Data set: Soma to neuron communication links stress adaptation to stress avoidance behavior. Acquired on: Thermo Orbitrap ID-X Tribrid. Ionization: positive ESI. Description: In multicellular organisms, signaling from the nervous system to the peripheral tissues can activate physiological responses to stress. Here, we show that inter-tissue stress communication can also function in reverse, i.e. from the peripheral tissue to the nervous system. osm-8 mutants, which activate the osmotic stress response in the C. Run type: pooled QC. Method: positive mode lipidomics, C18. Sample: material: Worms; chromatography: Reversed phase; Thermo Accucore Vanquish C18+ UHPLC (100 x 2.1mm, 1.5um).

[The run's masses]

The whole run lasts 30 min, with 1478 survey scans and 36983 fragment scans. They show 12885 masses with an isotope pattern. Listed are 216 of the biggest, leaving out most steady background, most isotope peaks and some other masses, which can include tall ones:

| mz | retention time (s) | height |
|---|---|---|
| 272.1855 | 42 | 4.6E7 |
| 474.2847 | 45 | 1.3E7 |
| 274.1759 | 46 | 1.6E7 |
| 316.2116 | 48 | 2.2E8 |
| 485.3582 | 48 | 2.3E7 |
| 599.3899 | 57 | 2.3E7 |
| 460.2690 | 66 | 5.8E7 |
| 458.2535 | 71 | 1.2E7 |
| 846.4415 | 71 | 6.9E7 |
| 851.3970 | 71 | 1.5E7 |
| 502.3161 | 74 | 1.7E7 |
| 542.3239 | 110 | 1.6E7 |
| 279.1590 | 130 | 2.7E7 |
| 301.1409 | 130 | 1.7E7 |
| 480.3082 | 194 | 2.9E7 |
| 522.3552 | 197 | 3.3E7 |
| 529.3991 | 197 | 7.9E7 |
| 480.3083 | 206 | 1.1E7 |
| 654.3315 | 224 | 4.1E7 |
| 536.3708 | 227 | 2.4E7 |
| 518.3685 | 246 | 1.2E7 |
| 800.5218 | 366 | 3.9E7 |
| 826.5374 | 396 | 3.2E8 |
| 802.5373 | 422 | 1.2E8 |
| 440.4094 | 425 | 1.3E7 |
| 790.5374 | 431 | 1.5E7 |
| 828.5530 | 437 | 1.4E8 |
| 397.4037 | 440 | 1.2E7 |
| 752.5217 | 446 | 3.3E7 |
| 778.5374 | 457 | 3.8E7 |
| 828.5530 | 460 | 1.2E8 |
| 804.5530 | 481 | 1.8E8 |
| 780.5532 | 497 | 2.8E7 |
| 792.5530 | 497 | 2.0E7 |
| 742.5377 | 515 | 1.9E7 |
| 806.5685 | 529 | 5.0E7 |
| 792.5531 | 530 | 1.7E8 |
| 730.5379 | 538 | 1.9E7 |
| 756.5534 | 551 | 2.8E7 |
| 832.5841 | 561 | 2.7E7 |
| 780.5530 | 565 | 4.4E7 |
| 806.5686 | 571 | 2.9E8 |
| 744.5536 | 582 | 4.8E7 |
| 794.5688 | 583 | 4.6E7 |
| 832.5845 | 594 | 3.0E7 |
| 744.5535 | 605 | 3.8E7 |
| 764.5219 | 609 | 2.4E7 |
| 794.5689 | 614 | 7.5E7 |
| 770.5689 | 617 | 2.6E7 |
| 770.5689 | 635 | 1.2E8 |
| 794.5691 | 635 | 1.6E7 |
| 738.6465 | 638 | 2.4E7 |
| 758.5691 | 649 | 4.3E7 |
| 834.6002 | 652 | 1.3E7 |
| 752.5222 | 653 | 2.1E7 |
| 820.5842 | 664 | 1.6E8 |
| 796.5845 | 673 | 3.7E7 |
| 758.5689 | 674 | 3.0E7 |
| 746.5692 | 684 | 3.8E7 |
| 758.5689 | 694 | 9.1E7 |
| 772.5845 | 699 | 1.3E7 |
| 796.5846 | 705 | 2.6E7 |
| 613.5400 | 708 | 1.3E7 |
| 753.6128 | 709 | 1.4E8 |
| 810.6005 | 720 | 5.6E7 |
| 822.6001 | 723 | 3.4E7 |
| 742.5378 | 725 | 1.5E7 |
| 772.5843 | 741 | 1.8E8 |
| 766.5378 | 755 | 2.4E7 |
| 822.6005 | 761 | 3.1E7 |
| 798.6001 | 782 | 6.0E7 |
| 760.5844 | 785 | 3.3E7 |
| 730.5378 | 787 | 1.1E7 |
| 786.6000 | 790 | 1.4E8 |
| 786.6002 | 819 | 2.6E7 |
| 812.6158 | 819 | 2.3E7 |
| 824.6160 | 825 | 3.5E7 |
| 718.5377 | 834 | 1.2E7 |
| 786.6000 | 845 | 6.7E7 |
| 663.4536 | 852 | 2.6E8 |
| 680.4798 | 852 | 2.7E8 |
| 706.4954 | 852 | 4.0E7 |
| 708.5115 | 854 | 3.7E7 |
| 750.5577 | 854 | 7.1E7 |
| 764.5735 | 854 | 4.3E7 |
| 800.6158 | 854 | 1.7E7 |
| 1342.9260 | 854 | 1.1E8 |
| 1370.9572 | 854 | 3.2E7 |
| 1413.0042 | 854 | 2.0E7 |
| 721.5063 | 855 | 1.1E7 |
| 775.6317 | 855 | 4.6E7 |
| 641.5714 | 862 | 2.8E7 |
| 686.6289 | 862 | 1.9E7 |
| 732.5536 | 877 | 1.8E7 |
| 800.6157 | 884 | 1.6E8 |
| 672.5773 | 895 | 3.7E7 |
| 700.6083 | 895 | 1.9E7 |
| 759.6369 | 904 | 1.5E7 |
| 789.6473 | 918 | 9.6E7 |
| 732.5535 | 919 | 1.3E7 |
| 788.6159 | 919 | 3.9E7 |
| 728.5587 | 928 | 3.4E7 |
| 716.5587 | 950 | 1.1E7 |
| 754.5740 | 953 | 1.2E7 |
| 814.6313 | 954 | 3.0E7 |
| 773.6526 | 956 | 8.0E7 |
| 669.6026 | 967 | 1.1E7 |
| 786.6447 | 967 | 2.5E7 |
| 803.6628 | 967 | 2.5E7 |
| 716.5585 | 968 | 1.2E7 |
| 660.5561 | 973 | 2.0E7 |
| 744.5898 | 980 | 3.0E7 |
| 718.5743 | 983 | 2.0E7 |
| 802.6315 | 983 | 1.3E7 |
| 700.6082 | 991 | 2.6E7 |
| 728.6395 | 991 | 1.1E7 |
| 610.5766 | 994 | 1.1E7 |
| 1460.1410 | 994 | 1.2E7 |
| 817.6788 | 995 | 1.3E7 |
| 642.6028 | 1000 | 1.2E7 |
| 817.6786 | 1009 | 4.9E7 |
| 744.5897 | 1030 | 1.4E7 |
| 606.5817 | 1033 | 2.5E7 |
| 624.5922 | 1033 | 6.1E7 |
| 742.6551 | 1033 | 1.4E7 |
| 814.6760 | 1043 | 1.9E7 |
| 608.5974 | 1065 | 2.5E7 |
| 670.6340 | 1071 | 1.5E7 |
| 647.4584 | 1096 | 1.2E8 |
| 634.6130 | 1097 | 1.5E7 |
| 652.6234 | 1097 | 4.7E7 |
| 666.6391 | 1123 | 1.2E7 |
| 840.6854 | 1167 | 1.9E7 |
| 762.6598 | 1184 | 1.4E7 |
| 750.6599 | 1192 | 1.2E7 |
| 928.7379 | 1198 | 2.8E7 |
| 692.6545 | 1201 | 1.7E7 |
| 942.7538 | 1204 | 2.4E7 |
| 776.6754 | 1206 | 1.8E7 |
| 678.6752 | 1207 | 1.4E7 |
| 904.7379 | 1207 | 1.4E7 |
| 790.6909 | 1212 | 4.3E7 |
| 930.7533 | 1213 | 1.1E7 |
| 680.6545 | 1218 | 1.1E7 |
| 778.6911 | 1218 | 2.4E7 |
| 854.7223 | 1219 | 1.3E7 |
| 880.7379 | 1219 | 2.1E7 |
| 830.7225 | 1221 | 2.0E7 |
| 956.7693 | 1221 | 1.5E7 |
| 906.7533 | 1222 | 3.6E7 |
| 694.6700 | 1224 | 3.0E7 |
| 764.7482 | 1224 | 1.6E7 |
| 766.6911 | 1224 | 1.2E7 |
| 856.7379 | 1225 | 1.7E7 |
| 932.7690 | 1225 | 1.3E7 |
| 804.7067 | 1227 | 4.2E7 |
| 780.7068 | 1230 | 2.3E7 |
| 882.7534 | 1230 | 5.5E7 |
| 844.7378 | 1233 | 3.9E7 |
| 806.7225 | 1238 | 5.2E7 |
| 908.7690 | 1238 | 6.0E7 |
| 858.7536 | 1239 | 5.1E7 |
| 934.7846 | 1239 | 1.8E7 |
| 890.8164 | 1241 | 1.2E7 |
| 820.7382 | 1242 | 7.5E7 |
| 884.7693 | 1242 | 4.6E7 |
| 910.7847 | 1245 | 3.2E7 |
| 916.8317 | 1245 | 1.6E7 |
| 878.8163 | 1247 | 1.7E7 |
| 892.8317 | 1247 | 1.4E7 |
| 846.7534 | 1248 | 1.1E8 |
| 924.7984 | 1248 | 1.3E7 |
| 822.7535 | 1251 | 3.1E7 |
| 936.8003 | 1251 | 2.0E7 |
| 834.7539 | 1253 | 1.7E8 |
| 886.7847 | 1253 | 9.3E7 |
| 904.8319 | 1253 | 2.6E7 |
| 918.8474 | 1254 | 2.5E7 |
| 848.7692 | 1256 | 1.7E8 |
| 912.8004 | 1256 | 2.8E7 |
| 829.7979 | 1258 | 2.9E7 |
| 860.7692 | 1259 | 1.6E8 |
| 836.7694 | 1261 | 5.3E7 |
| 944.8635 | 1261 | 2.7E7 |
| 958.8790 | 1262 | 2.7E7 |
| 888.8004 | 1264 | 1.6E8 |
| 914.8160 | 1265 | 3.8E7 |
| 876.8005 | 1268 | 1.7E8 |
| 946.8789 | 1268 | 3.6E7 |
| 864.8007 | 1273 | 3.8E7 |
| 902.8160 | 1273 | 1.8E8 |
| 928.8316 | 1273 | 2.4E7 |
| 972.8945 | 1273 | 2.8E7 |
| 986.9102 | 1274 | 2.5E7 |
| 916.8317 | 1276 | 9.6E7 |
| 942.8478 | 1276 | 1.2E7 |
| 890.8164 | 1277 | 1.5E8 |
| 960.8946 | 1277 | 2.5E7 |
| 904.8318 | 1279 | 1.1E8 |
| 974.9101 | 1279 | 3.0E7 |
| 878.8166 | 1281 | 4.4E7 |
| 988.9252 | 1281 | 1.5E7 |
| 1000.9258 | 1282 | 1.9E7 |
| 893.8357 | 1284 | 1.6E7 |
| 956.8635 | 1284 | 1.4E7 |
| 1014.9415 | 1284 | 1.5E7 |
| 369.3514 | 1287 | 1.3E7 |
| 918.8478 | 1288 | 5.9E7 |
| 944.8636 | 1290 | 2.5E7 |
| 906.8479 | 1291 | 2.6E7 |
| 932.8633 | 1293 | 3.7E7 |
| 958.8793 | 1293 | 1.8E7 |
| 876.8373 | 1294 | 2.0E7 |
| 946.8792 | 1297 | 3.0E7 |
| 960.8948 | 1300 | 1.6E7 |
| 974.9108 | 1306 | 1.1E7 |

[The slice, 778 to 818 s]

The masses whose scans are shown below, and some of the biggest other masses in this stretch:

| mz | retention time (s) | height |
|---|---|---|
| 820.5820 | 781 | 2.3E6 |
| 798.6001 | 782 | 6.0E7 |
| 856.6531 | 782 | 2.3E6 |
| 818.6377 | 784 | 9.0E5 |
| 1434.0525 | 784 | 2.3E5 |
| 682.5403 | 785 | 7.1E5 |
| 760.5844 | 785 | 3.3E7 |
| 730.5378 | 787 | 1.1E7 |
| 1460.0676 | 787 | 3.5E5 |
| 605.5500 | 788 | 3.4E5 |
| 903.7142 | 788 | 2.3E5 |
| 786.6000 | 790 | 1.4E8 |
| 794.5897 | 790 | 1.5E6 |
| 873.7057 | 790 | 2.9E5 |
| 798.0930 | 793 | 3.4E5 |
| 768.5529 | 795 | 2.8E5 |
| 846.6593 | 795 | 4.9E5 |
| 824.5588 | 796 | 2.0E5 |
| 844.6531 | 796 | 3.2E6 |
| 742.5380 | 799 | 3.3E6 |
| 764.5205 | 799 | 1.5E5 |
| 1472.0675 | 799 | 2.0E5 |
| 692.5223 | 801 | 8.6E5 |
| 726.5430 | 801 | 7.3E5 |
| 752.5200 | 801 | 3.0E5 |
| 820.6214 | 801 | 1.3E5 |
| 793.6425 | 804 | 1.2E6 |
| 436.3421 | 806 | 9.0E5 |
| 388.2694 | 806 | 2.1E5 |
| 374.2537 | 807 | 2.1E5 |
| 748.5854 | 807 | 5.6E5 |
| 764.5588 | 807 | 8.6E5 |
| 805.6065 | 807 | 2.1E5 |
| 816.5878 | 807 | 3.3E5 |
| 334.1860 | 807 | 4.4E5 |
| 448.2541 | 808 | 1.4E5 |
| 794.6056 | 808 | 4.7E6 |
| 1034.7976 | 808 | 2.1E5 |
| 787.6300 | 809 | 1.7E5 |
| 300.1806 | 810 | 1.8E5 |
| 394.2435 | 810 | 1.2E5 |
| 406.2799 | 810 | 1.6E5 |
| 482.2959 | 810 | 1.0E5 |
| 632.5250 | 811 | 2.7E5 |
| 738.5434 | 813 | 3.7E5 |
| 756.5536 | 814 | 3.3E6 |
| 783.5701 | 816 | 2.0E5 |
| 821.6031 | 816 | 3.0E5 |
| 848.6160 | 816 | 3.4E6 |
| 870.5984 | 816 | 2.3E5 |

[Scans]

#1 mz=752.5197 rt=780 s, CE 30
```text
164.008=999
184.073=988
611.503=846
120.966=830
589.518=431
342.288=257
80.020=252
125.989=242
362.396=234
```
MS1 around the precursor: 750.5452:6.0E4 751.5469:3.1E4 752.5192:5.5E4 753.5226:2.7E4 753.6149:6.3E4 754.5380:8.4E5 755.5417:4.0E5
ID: Composition C40H76NNaO8P+; not identified further. Confidence 0.97. Likely class: Glycerophospholipids.
Peak assignments:
164.008: C2H8NNaO4P+
589.518: C38H69O4+

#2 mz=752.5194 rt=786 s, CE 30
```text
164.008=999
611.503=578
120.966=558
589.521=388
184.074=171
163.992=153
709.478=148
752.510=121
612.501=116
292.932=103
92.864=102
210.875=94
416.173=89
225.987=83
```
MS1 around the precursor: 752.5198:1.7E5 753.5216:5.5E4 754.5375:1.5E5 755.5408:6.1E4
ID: Composition C40H76NNaO8P+; not identified further. Confidence 0.97. Likely class: Glycerophospholipids.
Peak assignments:
164.008: C2H8NNaO4P+
225.987: C6H6NNaO5P+
709.478: C38H71NaO8P+ loss of C2H5N
752.510: C40H76NNaO8P+ precursor

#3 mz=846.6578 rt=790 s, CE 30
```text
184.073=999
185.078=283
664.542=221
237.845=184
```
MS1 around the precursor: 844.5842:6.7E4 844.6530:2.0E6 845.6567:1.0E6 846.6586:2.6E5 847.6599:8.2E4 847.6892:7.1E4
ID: Tentatively the lipid PS O-41:1 (C47H92NO9P, [M+H]+). Confidence 0.62.
Peak assignments:
184.073: C5H15NO4P+
664.542: C44H72O4+•

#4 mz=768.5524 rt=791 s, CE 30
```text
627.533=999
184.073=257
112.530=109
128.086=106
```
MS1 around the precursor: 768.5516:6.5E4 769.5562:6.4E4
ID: Composition C43H79NO8P+; not identified further. Confidence 0.93. Likely class: Glycerophospholipids.
Peak assignments:
184.073: C5H15NO4P+
627.533: C41H71O4+

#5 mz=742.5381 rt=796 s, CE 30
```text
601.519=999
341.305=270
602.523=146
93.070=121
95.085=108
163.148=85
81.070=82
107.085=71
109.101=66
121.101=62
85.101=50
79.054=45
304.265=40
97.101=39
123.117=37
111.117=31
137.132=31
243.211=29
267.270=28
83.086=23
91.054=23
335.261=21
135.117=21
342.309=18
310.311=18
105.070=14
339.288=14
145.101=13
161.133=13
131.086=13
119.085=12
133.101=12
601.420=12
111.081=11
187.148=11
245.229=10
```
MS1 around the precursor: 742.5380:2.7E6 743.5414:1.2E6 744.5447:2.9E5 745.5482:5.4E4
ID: Lipid: PE 36:3 (C41H76NO8P, [M+H]+).
Peak assignments:
79.054: C6H7+
81.070: C6H9+
85.101: C6H13+
93.070: C7H9+
95.085: C7H11+
107.085: C8H11+
109.101: C8H13+
121.101: C9H13+
163.148: C12H19+
341.305: C21H41O3+
601.519: C39H69O4+

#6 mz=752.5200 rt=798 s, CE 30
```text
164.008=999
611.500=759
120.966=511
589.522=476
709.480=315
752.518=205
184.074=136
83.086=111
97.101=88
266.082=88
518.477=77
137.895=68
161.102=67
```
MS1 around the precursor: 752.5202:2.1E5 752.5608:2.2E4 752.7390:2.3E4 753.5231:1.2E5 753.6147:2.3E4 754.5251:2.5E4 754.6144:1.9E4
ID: Composition C40H76NNaO8P+; not identified further. Confidence 0.97. Likely class: Glycerophospholipids.
Peak assignments:
83.086: C6H11+
97.101: C7H13+
164.008: C2H8NNaO4P+
518.477: C30H64NO5+
752.518: C40H76NNaO8P+ precursor

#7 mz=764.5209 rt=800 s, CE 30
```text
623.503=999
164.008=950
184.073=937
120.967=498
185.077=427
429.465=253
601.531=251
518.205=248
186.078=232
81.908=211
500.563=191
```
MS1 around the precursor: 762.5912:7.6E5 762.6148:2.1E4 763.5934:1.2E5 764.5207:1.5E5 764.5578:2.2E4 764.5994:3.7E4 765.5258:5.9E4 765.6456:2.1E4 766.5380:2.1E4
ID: Appears at about the same time as scan 5, and together they fit one molecule, C41H76NO8P, as [M+H]+ there and [M+Na]+ here. That would make the ion C41H76NNaO8P+.
Peak assignments:
164.008: C2H8NNaO4P+
601.531: C36H74O4P+
623.503: C37H70NO4P+•

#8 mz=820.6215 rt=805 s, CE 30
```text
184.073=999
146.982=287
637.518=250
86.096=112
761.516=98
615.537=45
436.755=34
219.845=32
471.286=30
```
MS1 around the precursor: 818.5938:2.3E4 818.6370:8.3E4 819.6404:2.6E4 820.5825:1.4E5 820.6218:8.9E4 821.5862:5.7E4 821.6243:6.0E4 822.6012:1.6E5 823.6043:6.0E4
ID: Ion C48H87NO7P+, likely [M+H]+ of C48H86NO7P; structure open. Confidence 0.93. Likely class: Glycerophospholipids.
Peak assignments:
86.096: C5H12N+
184.073: C5H15NO4P+
637.518: C42H69O4+

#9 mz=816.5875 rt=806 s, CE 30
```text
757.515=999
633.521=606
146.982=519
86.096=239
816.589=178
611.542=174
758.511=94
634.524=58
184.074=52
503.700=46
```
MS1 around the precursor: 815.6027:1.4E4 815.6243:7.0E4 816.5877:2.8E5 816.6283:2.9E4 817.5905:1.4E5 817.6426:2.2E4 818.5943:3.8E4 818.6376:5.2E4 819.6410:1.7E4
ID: Ion C46H84NNaO7P+, likely [M+Na]+ of C46H84NO7P; structure open. Confidence 0.93. Likely class: Glycerophospholipids.
Peak assignments:
86.096: C5H12N+
146.982: C2H5NaO4P+
611.542: C44H69N+•
757.515: C43H75NaO7P+ loss of C3H9N
816.589: C46H84NNaO7P+ precursor

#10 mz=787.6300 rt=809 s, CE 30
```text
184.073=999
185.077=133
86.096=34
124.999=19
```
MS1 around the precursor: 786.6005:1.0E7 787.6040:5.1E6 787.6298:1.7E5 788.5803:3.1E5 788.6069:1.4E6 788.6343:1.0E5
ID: Best ion formula, uncertain: C44H88N2O7P+. Confidence 0.58. The spectrum may be mixed.
Peak assignments:
184.073: C5H15NO4P+

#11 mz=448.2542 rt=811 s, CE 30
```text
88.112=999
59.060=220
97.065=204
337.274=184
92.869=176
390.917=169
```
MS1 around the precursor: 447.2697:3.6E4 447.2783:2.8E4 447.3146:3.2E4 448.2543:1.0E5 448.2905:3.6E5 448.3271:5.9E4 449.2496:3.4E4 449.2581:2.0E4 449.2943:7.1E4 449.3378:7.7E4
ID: By mass alone: 97.065 C6H9O+, 88.112 C5H14N+, 59.060 C2H7N2+. The spectrum may be mixed.

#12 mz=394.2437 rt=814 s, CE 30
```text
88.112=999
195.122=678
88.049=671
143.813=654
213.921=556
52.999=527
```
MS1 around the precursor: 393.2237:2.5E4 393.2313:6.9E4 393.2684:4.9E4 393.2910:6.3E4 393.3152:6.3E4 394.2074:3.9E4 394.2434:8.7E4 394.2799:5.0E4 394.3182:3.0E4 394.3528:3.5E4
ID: Best ion formula, uncertain: C18H36NO8+. This ion alone may not settle the call. Some main peaks are unassigned, so the spectrum may be mixed. The spectrum may be mixed.

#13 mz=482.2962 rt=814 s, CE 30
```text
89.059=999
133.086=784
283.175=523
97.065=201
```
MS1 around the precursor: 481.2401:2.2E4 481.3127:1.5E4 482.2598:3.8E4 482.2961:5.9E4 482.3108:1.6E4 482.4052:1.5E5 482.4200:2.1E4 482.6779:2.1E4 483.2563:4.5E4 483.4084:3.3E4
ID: Best ion formula, uncertain: C22H44NO10+. Confidence 0.57. The spectrum may be mixed.
Peak assignments:
89.059: C4H9O2+
97.065: C6H9O+
133.086: C6H13O3+
283.175: C12H27O7+

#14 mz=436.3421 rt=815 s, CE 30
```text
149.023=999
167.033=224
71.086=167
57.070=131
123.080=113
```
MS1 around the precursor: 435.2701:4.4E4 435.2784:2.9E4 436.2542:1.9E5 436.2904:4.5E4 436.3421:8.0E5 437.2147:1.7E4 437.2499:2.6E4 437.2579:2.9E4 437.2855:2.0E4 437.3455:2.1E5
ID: Ion C26H46NO4+, likely [M+NH4]+ of C26H42O4; structure open. Confidence 0.92. Likely class: Benzene and substituted derivatives.
Chance of each structure for C26H42O4 [M+NH4]+:
0.11 Dinonyl phthalate, CCCCCCCCCOC(=O)c1ccccc1C(=O)OCCCCCCCCC
0.05 Octyl decyl phthalate, CCCCCCCCCCOC(=O)c1ccccc1C(=O)OCCCCCCCC
0.04 1-O-heptyl 2-O-undecyl benzene-1,2-dicarboxylate, CCCCCCCCCCCOC(=O)c1ccccc1C(=O)OCCCCCCC
0.03 bis(2-ethylheptyl) benzene-1,2-dicarboxylate, CCCCCC(CC)COC(=O)c1ccccc1C(=O)OCC(CC)CCCCC
0.77 something else
Peak assignments:
57.070: C4H9+
71.086: C5H11+
123.080: C8H11O+
149.023: C8H5O3+
167.033: C8H7O4+

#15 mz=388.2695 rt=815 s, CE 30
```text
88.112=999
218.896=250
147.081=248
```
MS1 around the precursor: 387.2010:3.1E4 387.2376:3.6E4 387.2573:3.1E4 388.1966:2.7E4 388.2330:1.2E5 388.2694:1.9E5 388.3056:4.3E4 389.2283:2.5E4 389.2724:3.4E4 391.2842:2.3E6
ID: Best ion formula, uncertain: C20H38NO6+. This ion alone may not settle the call. Confidence 0.69. The spectrum may be mixed.
Peak assignments:
88.112: C5H14N+

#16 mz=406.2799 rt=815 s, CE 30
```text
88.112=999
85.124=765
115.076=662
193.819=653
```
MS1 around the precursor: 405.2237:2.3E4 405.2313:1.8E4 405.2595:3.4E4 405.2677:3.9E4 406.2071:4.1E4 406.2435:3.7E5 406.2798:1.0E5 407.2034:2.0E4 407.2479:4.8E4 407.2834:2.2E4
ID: Best ion formula, uncertain: C20H40NO7+. Confidence 0.72. The spectrum may be mixed.
Peak assignments:
88.112: C5H14N+
115.076: C6H11O2+

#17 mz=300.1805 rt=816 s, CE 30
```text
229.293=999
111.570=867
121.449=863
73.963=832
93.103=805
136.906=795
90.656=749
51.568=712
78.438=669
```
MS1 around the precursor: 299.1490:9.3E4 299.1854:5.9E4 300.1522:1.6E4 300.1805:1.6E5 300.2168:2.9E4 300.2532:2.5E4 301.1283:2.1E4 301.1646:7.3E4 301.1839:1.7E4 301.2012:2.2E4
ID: Best ion formula, uncertain: C15H26NO5+. This ion alone may not settle the call. Some main peaks are unassigned, so the spectrum may be mixed.

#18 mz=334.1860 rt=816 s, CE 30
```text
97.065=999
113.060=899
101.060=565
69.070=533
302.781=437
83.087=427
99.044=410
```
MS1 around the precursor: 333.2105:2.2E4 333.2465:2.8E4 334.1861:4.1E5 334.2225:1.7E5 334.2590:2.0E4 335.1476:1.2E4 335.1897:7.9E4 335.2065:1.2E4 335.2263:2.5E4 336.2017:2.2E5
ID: Best ion formula, uncertain: C15H28NO7+. Confidence 0.58.
Peak assignments:
69.070: C5H9+
97.065: C6H9O+
99.044: C5H7O2+
101.060: C5H9O2+
113.060: C6H9O2+

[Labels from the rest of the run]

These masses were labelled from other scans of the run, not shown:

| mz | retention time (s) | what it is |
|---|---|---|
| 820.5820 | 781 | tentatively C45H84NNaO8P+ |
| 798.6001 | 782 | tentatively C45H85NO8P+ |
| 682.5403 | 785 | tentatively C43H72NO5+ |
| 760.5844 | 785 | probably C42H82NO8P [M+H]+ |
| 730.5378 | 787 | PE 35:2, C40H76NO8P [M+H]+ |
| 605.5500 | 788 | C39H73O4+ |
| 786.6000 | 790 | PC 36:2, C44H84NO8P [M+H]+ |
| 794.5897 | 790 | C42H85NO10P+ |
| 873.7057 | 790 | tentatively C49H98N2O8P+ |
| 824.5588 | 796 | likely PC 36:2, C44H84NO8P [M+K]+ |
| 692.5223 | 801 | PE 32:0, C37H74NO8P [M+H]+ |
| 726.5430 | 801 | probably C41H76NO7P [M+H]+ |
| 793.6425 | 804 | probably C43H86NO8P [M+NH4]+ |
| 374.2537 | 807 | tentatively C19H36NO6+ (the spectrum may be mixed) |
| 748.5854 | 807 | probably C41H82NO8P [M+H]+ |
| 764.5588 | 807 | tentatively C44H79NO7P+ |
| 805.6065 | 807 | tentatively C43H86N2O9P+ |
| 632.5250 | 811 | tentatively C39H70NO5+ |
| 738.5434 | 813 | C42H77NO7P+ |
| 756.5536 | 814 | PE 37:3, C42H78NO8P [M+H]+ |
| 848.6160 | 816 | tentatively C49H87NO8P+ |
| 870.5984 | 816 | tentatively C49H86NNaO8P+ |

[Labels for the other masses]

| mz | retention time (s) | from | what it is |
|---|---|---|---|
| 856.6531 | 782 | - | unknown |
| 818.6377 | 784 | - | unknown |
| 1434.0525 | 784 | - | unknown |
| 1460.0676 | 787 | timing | probably [2M+H]+ of the molecule that gives 730.5378 (PE 35:2) |
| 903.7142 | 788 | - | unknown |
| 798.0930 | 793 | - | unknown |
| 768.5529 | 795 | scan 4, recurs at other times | C43H79NO8P+ (perhaps background, or a peak's tail) |
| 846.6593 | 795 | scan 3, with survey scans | probably an isotope peak of 844.6531, and not the ion that its scan alone suggests |
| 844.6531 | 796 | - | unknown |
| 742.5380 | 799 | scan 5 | PE 36:3, C41H76NO8P [M+H]+ |
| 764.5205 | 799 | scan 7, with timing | probably [M+Na]+ of the molecule that gives 742.5380 (PE 36:3) |
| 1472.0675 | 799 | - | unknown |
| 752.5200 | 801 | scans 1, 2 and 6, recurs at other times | C40H76NNaO8P+ (perhaps background, or a peak's tail) |
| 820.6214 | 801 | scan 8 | probably C48H86NO7P [M+H]+ |
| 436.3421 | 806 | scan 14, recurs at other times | probably C26H42O4 [M+NH4]+ (perhaps background, or a peak's tail) |
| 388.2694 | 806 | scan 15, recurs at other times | tentatively C20H38NO6+ (the spectrum may be mixed) (perhaps background, or a peak's tail) |
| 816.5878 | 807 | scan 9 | probably C46H84NO7P [M+Na]+ |
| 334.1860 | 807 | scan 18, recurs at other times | tentatively C15H28NO7+ (perhaps background, or a peak's tail) |
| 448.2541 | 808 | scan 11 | unknown |
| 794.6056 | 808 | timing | probably [M+H]+ of the molecule that gives 816.5878 (C46H84NO7P) |
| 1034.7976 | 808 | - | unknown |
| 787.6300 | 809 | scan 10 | tentatively C44H88N2O7P+ (the spectrum may be mixed) |
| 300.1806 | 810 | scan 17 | tentatively C15H26NO5+ (the spectrum may be mixed) |
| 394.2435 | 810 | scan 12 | tentatively C18H36NO8+ (the spectrum may be mixed) |
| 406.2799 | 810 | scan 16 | tentatively C20H40NO7+ (the spectrum may be mixed) |
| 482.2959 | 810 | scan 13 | tentatively C22H44NO10+ (the spectrum may be mixed) |
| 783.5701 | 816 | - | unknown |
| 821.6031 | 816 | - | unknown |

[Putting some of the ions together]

- At 787 s, 2 masses probably come from one molecule, PE 35:2 (C40H76NO8P): 730.5378 [M+H]+ and 1460.0676 [2M+H]+.
- At 799 s, 2 masses probably come from one molecule, PE 36:3 (C41H76NO8P): 742.5380 [M+H]+ and 764.5205 [M+Na]+.
- At 807 s, 2 masses probably come from one molecule, C46H84NO7P: 816.5878 [M+Na]+ and 794.6056 [M+H]+.